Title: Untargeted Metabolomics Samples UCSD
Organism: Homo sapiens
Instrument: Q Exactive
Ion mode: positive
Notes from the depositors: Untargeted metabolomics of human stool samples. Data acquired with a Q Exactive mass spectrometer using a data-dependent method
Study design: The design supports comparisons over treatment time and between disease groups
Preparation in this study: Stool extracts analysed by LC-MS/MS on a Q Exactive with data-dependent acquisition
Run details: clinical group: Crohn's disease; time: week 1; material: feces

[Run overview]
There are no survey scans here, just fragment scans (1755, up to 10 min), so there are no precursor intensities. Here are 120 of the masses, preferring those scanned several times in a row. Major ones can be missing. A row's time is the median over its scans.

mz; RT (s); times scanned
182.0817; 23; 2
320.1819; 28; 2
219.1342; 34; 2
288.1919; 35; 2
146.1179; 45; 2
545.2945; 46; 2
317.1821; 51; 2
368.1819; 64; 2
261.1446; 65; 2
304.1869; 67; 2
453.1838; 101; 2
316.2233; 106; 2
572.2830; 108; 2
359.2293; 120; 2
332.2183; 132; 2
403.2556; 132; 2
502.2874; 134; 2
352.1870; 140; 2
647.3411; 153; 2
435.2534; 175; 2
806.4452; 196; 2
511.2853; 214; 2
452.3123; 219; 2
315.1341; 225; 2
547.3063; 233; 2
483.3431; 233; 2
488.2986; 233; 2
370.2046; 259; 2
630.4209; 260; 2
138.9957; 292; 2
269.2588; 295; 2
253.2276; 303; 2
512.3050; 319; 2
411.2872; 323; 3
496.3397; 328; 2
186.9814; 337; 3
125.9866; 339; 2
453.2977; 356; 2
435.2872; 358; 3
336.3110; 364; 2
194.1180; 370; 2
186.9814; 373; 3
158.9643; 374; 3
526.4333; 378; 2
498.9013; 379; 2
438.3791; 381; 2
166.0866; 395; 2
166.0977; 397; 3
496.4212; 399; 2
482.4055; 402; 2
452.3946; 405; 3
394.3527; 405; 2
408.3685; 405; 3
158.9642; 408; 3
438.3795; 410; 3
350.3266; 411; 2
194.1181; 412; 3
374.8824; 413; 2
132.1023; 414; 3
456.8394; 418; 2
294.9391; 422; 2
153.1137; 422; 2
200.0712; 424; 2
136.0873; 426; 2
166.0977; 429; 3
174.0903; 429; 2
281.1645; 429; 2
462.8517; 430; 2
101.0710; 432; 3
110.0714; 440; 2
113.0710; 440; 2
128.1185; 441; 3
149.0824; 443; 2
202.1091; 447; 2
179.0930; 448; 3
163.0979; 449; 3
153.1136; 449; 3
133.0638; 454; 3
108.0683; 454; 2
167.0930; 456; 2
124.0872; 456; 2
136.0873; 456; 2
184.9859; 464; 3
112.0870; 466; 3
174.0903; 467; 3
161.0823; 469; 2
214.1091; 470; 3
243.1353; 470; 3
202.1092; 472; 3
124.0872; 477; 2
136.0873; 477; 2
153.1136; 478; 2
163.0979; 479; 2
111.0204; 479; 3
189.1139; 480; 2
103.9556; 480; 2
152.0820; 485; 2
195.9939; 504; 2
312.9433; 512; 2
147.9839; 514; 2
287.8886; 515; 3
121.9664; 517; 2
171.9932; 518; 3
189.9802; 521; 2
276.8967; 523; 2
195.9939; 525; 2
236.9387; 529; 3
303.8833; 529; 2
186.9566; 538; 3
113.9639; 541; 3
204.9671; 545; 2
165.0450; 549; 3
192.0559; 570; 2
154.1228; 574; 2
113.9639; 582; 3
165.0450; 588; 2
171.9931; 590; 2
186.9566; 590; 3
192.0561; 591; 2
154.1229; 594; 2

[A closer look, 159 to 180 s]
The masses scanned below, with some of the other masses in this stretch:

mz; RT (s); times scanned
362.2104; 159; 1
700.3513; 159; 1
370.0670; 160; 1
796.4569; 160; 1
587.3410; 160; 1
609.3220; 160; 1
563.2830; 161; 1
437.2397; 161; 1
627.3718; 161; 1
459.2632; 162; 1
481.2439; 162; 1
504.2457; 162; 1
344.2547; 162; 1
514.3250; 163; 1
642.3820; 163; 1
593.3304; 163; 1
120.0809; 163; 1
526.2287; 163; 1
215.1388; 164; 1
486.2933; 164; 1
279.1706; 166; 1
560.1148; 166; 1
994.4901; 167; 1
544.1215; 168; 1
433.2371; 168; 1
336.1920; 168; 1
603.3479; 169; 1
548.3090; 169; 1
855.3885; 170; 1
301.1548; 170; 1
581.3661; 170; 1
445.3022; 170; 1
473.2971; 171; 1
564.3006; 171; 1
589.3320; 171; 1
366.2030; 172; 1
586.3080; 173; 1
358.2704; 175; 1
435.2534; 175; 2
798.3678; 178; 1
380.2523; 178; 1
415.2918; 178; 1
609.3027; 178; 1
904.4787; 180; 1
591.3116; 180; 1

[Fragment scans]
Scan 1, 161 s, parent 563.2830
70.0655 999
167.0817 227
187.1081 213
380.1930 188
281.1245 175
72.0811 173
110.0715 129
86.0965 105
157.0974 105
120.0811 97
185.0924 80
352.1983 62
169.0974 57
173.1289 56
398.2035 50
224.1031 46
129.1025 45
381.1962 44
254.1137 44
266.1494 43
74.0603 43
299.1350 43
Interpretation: C26H39N6O8+; most likely C26H38N6O8 as [M+H]+. No structure assigned. Estimated probability 0.97.
Peak assignments:
- 70.0655 C4H8N+
- 72.0811 C4H10N+
- 74.0603 C3H8NO+
- 86.0965 C5H12N+
- 110.0715 C5H8N3+
- 120.0811 C8H10N+
- 129.1025 C6H13N2O+
- 157.0974 C7H13N2O2+
- 167.0817 C8H11N2O2+
- 169.0974 C8H13N2O2+
- 173.1289 C8H17N2O2+
- 185.0924 C8H13N2O3+
- 187.1081 C8H15N2O3+
- 224.1031 C10H14N3O3+
- 254.1137 C11H16N3O4+
- 266.1494 C13H20N3O3+
- 299.1350 C12H19N4O5+
- 380.1930 C17H26N5O5+
- 398.2035 C17H28N5O6+

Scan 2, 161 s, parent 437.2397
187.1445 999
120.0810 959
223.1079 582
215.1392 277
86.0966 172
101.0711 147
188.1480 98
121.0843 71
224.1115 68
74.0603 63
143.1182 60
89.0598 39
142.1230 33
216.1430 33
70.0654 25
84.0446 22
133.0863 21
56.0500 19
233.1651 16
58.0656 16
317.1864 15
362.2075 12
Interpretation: C21H33N4O6+; most likely C21H32N4O6 as [M+H]+. No structure assigned. Estimated probability 0.98. Likely class: Polypeptides.
Peak assignments:
- 74.0603 C3H8NO+
- 86.0966 C5H12N+
- 101.0711 C4H9N2O+
- 120.0810 C8H10N+
- 143.1182 C7H15N2O+
- 187.1445 C9H19N2O2+
- 215.1392 C10H19N2O3+
- 223.1079 C11H15N2O3+

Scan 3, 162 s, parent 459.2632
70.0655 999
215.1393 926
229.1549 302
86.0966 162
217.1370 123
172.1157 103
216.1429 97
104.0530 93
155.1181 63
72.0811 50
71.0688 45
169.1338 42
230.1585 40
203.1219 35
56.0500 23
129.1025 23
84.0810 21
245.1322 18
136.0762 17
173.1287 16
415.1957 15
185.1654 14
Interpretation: The ion is C21H39N4O5S+. Estimated probability 0.98.
Peak assignments:
- 70.0655 C4H8N+
- 72.0811 C4H10N+
- 86.0966 C5H12N+
- 104.0530 C4H10NS+
- 155.1181 C8H15N2O+
- 169.1338 C9H17N2O+
- 172.1157 C9H18NS+
- 215.1393 C10H19N2O3+
- 217.1370 C10H21N2OS+
- 229.1549 C11H21N2O3+

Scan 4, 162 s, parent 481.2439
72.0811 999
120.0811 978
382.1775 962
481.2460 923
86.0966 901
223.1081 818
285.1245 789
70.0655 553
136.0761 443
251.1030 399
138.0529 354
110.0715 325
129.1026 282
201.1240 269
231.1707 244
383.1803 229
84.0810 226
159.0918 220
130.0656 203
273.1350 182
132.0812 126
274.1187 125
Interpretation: C21H38N4NaO5S+; most likely C21H38N4O5S as [M+Na]+. No structure assigned. Another ion of the same compound would help confirm this. Estimated probability 0.82.
Peak assignments:
- 70.0655 C4H8N+
- 72.0811 C4H10N+
- 84.0810 C5H10N+
- 86.0966 C5H12N+
- 110.0715 C5H8N3+
- 120.0811 C8H10N+
- 129.1026 C6H13N2O+
- 130.0656 C9H8N+
- 132.0812 C9H10N+
- 136.0761 C8H10NO+
- 138.0529 C5H9NNaO2+
- 159.0918 C10H11N2+
- 201.1240 C9H17N2O3+
- 223.1081 C11H15N2O3+
- 231.1707 C11H23N2O3+
- 251.1030 C12H15N2O4+
- 273.1350 C9H22N4NaO2S+
- 274.1187 C14H19NaO4+•
- 382.1775 C16H29N3NaO4S+
- 481.2460 C21H38N4NaO5S+ precursor

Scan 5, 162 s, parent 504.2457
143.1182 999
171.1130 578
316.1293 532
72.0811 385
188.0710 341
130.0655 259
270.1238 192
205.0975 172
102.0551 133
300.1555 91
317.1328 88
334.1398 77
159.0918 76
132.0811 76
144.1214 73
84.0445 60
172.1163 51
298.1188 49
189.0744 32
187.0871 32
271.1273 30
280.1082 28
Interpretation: C24H34N5O7+; most likely C24H33N5O7 as [M+H]+. No structure assigned. Estimated probability 0.99. Likely class: Polypeptides.
Ranked candidates for C24H33N5O7 [M+H]+:
- 0.06 CC(C)CC(NC(=O)CN)C(=O)NC(CCC(=O)O)C(=O)NC(Cc1c[nH]c2ccccc12)C(=O)O (in silico)
- 0.04 CCC(C)C(NC(=O)CN)C(=O)NC(CCC(=O)O)C(=O)NC(Cc1c[nH]c2ccccc12)C(=O)O (in silico)
- 0.90 none of these
Peak assignments:
- 72.0811 C4H10N+
- 84.0445 C4H6NO+
- 102.0551 C4H8NO2+
- 130.0655 C9H8N+
- 132.0811 C9H10N+
- 143.1182 C7H15N2O+
- 159.0918 C10H11N2+
- 171.1130 C8H15N2O2+
- 188.0710 C11H10NO2+
- 205.0975 C11H13N2O2+
- 270.1238 C15H16N3O2+
- 298.1188 C16H16N3O3+
- 300.1555 C13H22N3O5+
- 316.1293 C16H18N3O4+
- 334.1398 C16H20N3O5+

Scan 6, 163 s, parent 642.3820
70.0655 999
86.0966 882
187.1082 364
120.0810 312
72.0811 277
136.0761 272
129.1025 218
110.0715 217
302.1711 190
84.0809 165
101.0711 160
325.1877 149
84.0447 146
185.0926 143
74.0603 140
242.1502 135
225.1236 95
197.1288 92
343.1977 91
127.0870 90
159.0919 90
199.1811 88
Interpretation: C29H52N7O9+; most likely C29H51N7O9 as [M+H]+. No structure assigned. Estimated probability 0.94. Likely class: Carboxylic acids and derivatives.
Peak assignments:
- 70.0655 C4H8N+
- 72.0811 C4H10N+
- 74.0603 C3H8NO+
- 84.0447 C4H6NO+
- 84.0809 C5H10N+
- 86.0966 C5H12N+
- 101.0711 C4H9N2O+
- 110.0715 C5H8N3+
- 120.0810 C8H10N+
- 127.0870 C6H11N2O+
- 129.1025 C6H13N2O+
- 136.0761 C8H10NO+
- 159.0919 C10H11N2+
- 185.0926 C8H13N2O3+
- 187.1082 C8H15N2O3+
- 197.1288 C10H17N2O2+
- 199.1811 C11H23N2O+
- 225.1236 C11H17N2O3+
- 242.1502 C11H20N3O3+
- 302.1711 C13H24N3O5+
- 325.1877 C15H25N4O4+

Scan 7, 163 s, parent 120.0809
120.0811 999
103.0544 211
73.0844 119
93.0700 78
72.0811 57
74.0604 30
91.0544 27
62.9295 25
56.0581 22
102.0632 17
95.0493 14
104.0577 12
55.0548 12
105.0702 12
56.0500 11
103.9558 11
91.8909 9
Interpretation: The ion is C8H10N+. Estimated probability 1.00.
Peak assignments:
- 55.0548 C4H7+
- 56.0500 C3H6N+
- 91.0544 C7H7+
- 93.0700 C7H9+
- 103.0544 C8H7+
- 120.0811 C8H10N+ precursor

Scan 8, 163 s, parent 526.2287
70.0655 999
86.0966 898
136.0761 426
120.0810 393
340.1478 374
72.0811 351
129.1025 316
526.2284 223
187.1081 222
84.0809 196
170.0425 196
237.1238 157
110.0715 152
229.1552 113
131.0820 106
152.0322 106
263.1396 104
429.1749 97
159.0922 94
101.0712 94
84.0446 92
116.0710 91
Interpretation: Comes out with scan 5, and the two masses fit one molecule, C24H33N5O7, as [M+H]+ there and [M+Na]+ here. That would make the ion C24H33N5NaO7+.
Peak assignments:
- 70.0655 C4H8N+
- 72.0811 C4H10N+
- 84.0446 C4H6NO+
- 84.0809 C5H10N+
- 86.0966 C5H12N+
- 101.0712 C4H9N2O+
- 110.0715 C5H8N3+
- 116.0710 C5H10NO2+
- 120.0810 C8H10N+
- 129.1025 C6H13N2O+
- 131.0820 C5H11N2O2+
- 136.0761 C8H10NO+
- 152.0322 C5H7NNaO3+
- 159.0922 C10H11N2+
- 170.0425 C5H9NNaO4+
- 187.1081 C8H15N2O3+
- 229.1552 C11H21N2O3+
- 237.1238 C12H17N2O3+
- 263.1396 C14H19N2O3+
- 340.1478 C13H23N3NaO6+
- 429.1749 C19H26N4NaO6+
- 526.2284 C24H33N5NaO7+ precursor

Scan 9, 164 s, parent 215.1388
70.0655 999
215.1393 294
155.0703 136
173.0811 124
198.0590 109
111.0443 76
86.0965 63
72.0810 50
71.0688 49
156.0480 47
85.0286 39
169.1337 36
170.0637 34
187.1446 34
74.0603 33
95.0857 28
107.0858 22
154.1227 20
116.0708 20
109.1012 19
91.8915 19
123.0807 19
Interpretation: Tentative composition C10H19N2O3+. Estimated probability 0.79. Likely class: Carboxylic acids and derivatives.
Peak assignments:
- 70.0655 C4H8N+
- 72.0810 C4H10N+
- 86.0965 C5H12N+
- 111.0443 C6H7O2+
- 155.0703 C8H11O3+
- 215.1393 C10H19N2O3+ precursor

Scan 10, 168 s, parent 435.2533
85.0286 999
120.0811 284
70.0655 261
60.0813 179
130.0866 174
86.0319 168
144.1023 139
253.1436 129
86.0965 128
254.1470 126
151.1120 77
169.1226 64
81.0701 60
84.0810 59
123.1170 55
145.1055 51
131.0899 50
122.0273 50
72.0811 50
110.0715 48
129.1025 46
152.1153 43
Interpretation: By mass alone: 169.1226 C10H17O2+, 151.1120 C10H15O+, 144.1023 C7H14NO2+, 130.0866 C6H12NO2+, 123.1170 C9H15+, 120.0811 C8H10N+, 86.0965 C5H12N+, 85.0286 C4H5O2+, 84.0810 C5H10N+, 81.0701 C6H9+, 72.0811 C4H10N+, 70.0655 C4H8N+, 60.0813 C3H10N+. Commonly read as 120.0811 (phenylalanine immonium), 85.0286 (the acylcarnitine marker), 70.0655 (proline immonium), though other structures fit. Candidate ion formulas, none certain: C20H39N2O6S+ 0.13. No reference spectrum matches.

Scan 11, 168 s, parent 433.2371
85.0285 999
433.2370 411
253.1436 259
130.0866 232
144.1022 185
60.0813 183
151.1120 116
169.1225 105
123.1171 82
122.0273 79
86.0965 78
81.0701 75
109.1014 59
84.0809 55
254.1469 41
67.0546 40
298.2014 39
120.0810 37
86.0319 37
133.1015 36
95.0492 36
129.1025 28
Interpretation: C20H37N2O6S+; most likely C20H36N2O6S as [M+H]+. No structure assigned. Estimated probability 0.93.
Ranked candidates for C20H36N2O6S [M+H]+:
- 0.14 CCCCCC=CC(CC(=O)OC(CC(=O)[O-])C[N+](C)(C)C)SCC(N)C(=O)O (in silico)
- 0.03 CCCCCC=CC(CC(=O)OC(CCC(=O)[O-])[N+](C)(C)C)SCC(N)C(=O)O (in silico)
- 0.83 none of these
Peak assignments:
- 60.0813 C3H10N+
- 67.0546 C5H7+
- 81.0701 C6H9+
- 84.0809 C5H10N+
- 85.0285 C4H5O2+
- 86.0965 C5H12N+
- 109.1014 C8H13+
- 122.0273 C3H8NO2S+
- 123.1171 C9H15+
- 130.0866 C6H12NO2+
- 144.1022 C7H14NO2+
- 151.1120 C10H15O+
- 169.1225 C10H17O2+
- 253.1436 C14H21O4+
- 433.2370 C20H37N2O6S+ precursor

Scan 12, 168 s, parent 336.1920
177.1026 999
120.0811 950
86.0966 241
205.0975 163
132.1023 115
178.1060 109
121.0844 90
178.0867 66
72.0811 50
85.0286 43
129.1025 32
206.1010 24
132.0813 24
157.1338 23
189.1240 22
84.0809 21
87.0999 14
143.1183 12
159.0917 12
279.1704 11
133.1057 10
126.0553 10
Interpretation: C17H26N3O4+; most likely C17H25N3O4 as [M+H]+. No structure assigned. Estimated probability 0.98.
Ranked candidates for C17H25N3O4 [M+H]+:
- 0.20 Gly-Phe-Leu, CC(C)CC(NC(=O)C(Cc1ccccc1)NC(=O)CN)C(=O)O
- 0.06 Gly-Phe-Ile, CCC(C)C(NC(=O)C(Cc1ccccc1)NC(=O)CN)C(=O)O
- 0.03 Phe-Gly-Leu, CC(C)CC(NC(=O)CNC(=O)C(N)Cc1ccccc1)C(=O)O
- 0.71 none of these
Peak assignments:
- 72.0811 C4H10N+
- 85.0286 C4H5O2+
- 86.0966 C5H12N+
- 120.0811 C8H10N+
- 132.1023 C6H14NO2+
- 177.1026 C10H13N2O+
- 178.0867 C10H12NO2+
- 205.0975 C11H13N2O2+

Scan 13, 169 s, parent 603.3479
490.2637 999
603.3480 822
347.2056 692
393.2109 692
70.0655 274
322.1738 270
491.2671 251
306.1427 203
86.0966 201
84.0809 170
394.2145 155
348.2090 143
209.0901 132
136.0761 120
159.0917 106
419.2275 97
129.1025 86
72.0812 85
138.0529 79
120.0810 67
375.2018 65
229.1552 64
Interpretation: C28H48N6NaO7+; most likely C28H48N6O7 as [M+Na]+. No structure assigned. Estimated probability 0.94. Likely class: Polypeptides.
Peak assignments:
- 70.0655 C4H8N+
- 72.0812 C4H10N+
- 84.0809 C5H10N+
- 86.0966 C5H12N+
- 120.0810 C8H10N+
- 129.1025 C6H13N2O+
- 136.0761 C8H10NO+
- 138.0529 C5H9NNaO2+
- 159.0917 C10H11N2+
- 209.0901 C8H14N2NaO3+
- 229.1552 C11H21N2O3+
- 306.1427 C13H21N3NaO4+
- 322.1738 C14H25N3NaO4+
- 375.2018 C17H28N4NaO4+
- 419.2275 C19H32N4NaO5+
- 490.2637 C22H37N5NaO6+
- 603.3480 C28H48N6NaO7+ precursor

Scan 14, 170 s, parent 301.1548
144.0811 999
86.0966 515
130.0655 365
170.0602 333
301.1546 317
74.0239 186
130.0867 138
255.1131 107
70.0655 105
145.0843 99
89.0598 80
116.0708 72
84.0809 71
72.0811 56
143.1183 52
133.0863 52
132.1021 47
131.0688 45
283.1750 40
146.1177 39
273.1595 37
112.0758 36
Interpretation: The ion is C17H21N2O3+. Estimated probability 0.99.
Peak assignments:
- 70.0655 C4H8N+
- 72.0811 C4H10N+
- 74.0239 C2H4NO2+
- 84.0809 C5H10N+
- 86.0966 C5H12N+
- 116.0708 C5H10NO2+
- 130.0655 C9H8N+
- 130.0867 C6H12NO2+
- 132.1021 C6H14NO2+
- 143.1183 C7H15N2O+
- 144.0811 C10H10N+
- 170.0602 C11H8NO+
- 255.1131 C15H15N2O2+
- 301.1546 C17H21N2O3+ precursor

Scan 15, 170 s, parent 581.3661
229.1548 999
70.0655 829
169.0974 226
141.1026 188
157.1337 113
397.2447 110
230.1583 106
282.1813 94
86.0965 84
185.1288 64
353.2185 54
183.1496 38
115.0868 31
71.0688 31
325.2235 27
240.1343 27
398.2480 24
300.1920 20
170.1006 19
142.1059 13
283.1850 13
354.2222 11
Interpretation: Elutes with scan 13, and together they fit one molecule, C28H48N6O7, as [M+Na]+ there and [M+H]+ here. The ion is then C28H49N6O7+.
Peak assignments:
- 70.0655 C4H8N+
- 86.0965 C5H12N+
- 141.1026 C7H13N2O+
- 157.1337 C8H17N2O+
- 169.0974 C8H13N2O2+
- 185.1288 C9H17N2O2+
- 229.1548 C11H21N2O3+
- 282.1813 C14H24N3O3+
- 353.2185 C17H29N4O4+
- 397.2447 C19H33N4O5+

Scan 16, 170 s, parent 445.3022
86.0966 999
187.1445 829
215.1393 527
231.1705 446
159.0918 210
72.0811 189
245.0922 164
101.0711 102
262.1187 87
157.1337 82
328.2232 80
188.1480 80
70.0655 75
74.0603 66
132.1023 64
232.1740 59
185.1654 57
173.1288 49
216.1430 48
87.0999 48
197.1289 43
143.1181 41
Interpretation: C21H41N4O6+; most likely C21H40N4O6 as [M+H]+. No structure assigned. Estimated probability 0.96.
Peak assignments:
- 70.0655 C4H8N+
- 72.0811 C4H10N+
- 74.0603 C3H8NO+
- 86.0966 C5H12N+
- 101.0711 C4H9N2O+
- 132.1023 C6H14NO2+
- 143.1181 C7H15N2O+
- 157.1337 C8H17N2O+
- 159.0918 C10H11N2+
- 173.1288 C8H17N2O2+
- 185.1654 C10H21N2O+
- 187.1445 C9H19N2O2+
- 197.1289 C10H17N2O2+
- 215.1393 C10H19N2O3+
- 231.1705 C11H23N2O3+
- 328.2232 C16H30N3O4+

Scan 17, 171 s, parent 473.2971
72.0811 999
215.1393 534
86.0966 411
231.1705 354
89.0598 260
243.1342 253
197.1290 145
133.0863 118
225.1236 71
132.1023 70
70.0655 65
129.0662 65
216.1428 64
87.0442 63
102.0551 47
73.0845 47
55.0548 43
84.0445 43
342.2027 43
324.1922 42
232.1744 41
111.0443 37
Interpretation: C22H41N4O7+; most likely C22H40N4O7 as [M+H]+. No structure assigned. Estimated probability 0.94.
Peak assignments:
- 55.0548 C4H7+
- 70.0655 C4H8N+
- 72.0811 C4H10N+
- 84.0445 C4H6NO+
- 86.0966 C5H12N+
- 87.0442 C4H7O2+
- 89.0598 C4H9O2+
- 102.0551 C4H8NO2+
- 129.0662 C5H9N2O2+
- 132.1023 C6H14NO2+
- 133.0863 C6H13O3+
- 197.1290 C10H17N2O2+
- 215.1393 C10H19N2O3+
- 225.1236 C11H17N2O3+
- 231.1705 C11H23N2O3+
- 243.1342 C11H19N2O4+
- 324.1922 C16H26N3O4+
- 342.2027 C16H28N3O5+

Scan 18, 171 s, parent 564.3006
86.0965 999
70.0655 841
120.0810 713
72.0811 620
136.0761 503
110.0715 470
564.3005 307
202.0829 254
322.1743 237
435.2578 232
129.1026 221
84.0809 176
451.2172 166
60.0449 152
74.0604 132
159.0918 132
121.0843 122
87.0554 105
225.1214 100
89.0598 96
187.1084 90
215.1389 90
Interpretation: C25H43N5NaO8+; most likely C25H43N5O8 as [M+Na]+. No structure assigned. Another ion of the same compound would help confirm this. Estimated probability 0.75.
Peak assignments:
- 60.0449 C2H6NO+
- 70.0655 C4H8N+
- 72.0811 C4H10N+
- 74.0604 C3H8NO+
- 84.0809 C5H10N+
- 86.0965 C5H12N+
- 87.0554 C3H7N2O+
- 89.0598 C4H9O2+
- 110.0715 C5H8N3+
- 120.0810 C8H10N+
- 129.1026 C6H13N2O+
- 136.0761 C8H10NO+
- 159.0918 C10H11N2+
- 187.1084 C8H15N2O3+
- 202.0829 C7H12N3O4+
- 215.1389 C10H19N2O3+
- 225.1214 C9H18N2NaO3+
- 322.1743 C14H25N3NaO4+
- 435.2578 C20H36N4NaO5+
- 451.2172 C19H32N4NaO7+
- 564.3005 C25H43N5NaO8+ precursor

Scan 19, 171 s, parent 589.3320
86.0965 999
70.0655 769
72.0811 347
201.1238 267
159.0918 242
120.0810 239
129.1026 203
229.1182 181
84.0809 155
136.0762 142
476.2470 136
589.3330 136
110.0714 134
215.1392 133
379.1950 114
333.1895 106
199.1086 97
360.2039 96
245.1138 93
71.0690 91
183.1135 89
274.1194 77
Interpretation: By mass alone: 159.0918 C10H11N2+, 136.0762 C8H10NO+, 129.1026 C6H13N2O+, 120.0810 C8H10N+, 110.0714 C5H8N3+, 86.0965 C5H12N+, 84.0809 C5H10N+, 72.0811 C4H10N+, 70.0655 C4H8N+. Commonly read as 159.0918 (tryptophan immonium), 120.0810 (phenylalanine immonium), 86.0965 (leucine or isoleucine immonium), though other structures fit. Formula: undetermined. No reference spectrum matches.

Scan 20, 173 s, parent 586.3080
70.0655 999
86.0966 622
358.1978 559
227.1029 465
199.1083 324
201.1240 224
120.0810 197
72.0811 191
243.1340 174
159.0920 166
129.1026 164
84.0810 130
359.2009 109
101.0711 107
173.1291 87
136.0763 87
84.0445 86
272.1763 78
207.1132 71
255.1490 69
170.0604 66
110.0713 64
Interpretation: C26H44N5O10+; most likely C26H43N5O10 as [M+H]+. No structure assigned. Estimated probability 0.78.
Ranked candidates for C26H43N5O10 [M+H]+:
- 0.16 CCC(C)C(NC(=O)C(CCC(=O)O)NC(=O)C(N)C(C)C)C(=O)N1CCCC1C(=O)NC(CCC(=O)O)C(=O)O
- 0.05 CCC(C)C(NC(=O)C(N)CC(=O)O)C(=O)N1CCCC1C(=O)NC(CCC(=O)O)C(=O)NC(CC(C)C)C(=O)O (in silico)
- 0.03 CC(C)CC(NC(=O)C(CCC(=O)O)NC(=O)C1CCCN1C(=O)C(CCC(=O)O)NC(=O)C(N)C(C)C)C(=O)O (in silico)
- 0.76 none of these
Peak assignments:
- 70.0655 C4H8N+
- 72.0811 C4H10N+
- 84.0445 C4H6NO+
- 84.0810 C5H10N+
- 86.0966 C5H12N+
- 101.0711 C4H9N2O+
- 110.0713 C5H8N3+
- 120.0810 C8H10N+
- 129.1026 C6H13N2O+
- 136.0763 C8H10NO+
- 159.0920 C10H11N2+
- 170.0604 C11H8NO+
- 173.1291 C8H17N2O2+
- 199.1083 C9H15N2O3+
- 201.1240 C9H17N2O3+
- 207.1132 C11H15N2O2+
- 227.1029 C10H15N2O4+
- 243.1340 C11H19N2O4+
- 255.1490 C16H19N2O+
- 272.1763 C16H22N3O+
- 358.1978 C16H28N3O6+

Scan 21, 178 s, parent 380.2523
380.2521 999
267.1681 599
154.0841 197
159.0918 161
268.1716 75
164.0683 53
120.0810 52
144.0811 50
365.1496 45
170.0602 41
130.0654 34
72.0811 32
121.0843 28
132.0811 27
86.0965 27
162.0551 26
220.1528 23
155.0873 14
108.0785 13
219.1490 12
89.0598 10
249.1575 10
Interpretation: C18H35N3NaO4+; most likely C18H35N3O4 as [M+Na]+. No structure assigned. Estimated probability 0.94.
Ranked candidates for C18H35N3O4 [M+Na]+:
- 0.04 Leu-Ile-Ile, CCC(C)C(NC(=O)C(NC(=O)C(N)CC(C)C)C(C)CC)C(=O)O
- 0.04 Leu-Leu-Ile, CCC(C)C(NC(=O)C(CC(C)C)NC(=O)C(N)CC(C)C)C(=O)O
- 0.04 Leu-leu-leu, CC(C)CC(N)C(=O)NC(CC(C)C)C(=O)NC(CC(C)C)C(=O)O
- 0.03 Ile-Leu-Ile, CCC(C)C(N)C(=O)NC(CC(C)C)C(=O)NC(C(=O)O)C(C)CC
- 0.85 none of these
Peak assignments:
- 72.0811 C4H10N+
- 86.0965 C5H12N+
- 120.0810 C8H10N+
- 130.0654 C9H8N+
- 132.0811 C9H10N+
- 144.0811 C10H10N+
- 154.0841 C6H13NNaO2+
- 159.0918 C10H11N2+
- 162.0551 C9H8NO2+
- 164.0683 C7H11NNaO2+
- 170.0602 C11H8NO+
- 267.1681 C12H24N2NaO3+
- 380.2521 C18H35N3NaO4+ precursor

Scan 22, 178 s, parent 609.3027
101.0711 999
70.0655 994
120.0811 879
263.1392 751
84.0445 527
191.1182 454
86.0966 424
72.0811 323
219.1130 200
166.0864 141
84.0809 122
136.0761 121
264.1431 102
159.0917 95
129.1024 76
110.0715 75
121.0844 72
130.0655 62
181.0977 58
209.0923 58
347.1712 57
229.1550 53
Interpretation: By mass alone: 159.0917 C10H11N2+, 136.0761 C8H10NO+, 130.0655 C9H8N+, 129.1024 C6H13N2O+, 120.0811 C8H10N+, 110.0715 C5H8N3+, 101.0711 C4H9N2O+, 86.0966 C5H12N+, 84.0809 C5H10N+, 84.0445 C4H6NO+, 72.0811 C4H10N+, 70.0655 C4H8N+. Commonly read as 120.0811 (phenylalanine immonium), 86.0966 (leucine or isoleucine immonium), 84.0445 (glutamate or glutamine fragment), though other structures fit. Candidate ion formulas, none certain: C30H45N2O11+ 0.46. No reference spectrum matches.

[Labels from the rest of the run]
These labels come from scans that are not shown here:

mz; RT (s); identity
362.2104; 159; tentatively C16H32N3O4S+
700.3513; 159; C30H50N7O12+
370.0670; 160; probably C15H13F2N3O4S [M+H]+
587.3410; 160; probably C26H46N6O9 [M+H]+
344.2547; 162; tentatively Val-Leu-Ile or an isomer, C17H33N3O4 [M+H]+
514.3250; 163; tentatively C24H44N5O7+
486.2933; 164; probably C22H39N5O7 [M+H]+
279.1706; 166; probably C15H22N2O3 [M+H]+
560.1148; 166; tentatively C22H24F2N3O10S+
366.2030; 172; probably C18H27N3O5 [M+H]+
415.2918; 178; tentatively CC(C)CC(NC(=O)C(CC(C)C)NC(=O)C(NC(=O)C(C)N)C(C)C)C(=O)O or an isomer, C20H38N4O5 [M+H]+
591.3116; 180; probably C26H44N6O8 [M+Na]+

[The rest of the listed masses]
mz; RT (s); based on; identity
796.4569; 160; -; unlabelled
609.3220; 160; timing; probably [M+Na]+ of the molecule that gives 587.3410 (C26H46N6O9)
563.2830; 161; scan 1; probably C26H38N6O8 [M+H]+
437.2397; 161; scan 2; probably C21H32N4O6 [M+H]+
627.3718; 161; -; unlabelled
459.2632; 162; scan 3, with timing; probably [M+H]+ of the molecule that gives 481.2439 (C21H38N4O5S)
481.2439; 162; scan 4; probably C21H38N4O5S [M+Na]+
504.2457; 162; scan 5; probably C24H33N5O7 [M+H]+
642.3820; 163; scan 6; probably C29H51N7O9 [M+H]+
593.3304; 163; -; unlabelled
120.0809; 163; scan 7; C8H10N+
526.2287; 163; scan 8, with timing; probably [M+Na]+ of the molecule that gives 504.2457 (C24H33N5O7)
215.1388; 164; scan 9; tentatively C10H19N2O3+
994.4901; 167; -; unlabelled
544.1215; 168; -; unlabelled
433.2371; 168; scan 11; probably C20H36N2O6S [M+H]+
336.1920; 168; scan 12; probably C17H25N3O4 [M+H]+
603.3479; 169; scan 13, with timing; probably [M+Na]+ of the molecule that gives 581.3661 (C28H48N6O7)
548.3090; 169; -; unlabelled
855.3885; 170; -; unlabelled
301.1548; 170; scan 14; C17H21N2O3+
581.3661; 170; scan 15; probably C28H48N6O7 [M+H]+
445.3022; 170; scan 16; probably C21H40N4O6 [M+H]+
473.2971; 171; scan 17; probably C22H40N4O7 [M+H]+
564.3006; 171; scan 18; probably C25H43N5O8 [M+Na]+
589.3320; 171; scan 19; unlabelled
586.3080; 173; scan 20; probably C26H43N5O10 [M+H]+
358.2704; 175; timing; probably [M+H]+ of the molecule that gives 380.2523 (C18H35N3O4)
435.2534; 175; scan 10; unlabelled
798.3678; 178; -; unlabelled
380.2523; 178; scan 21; probably C18H35N3O4 [M+Na]+
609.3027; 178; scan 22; unlabelled
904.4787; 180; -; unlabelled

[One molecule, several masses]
- At 160 s, 2 masses probably come from one molecule, C26H46N6O9: 587.3410 [M+H]+ and 609.3220 [M+Na]+.
- At 162 s, 2 masses probably come from one molecule, C21H38N4O5S: 481.2439 [M+Na]+ and 459.2632 [M+H]+.
- At 162 s, 2 masses probably come from one molecule, C24H33N5O7: 504.2457 [M+H]+ and 526.2287 [M+Na]+.
- At 170 s, 2 masses probably come from one molecule, C28H48N6O7: 581.3661 [M+H]+ and 603.3479 [M+Na]+.
- At 178 s, 2 masses probably come from one molecule, C18H35N3O4: 380.2523 [M+Na]+ and 358.2704 [M+H]+.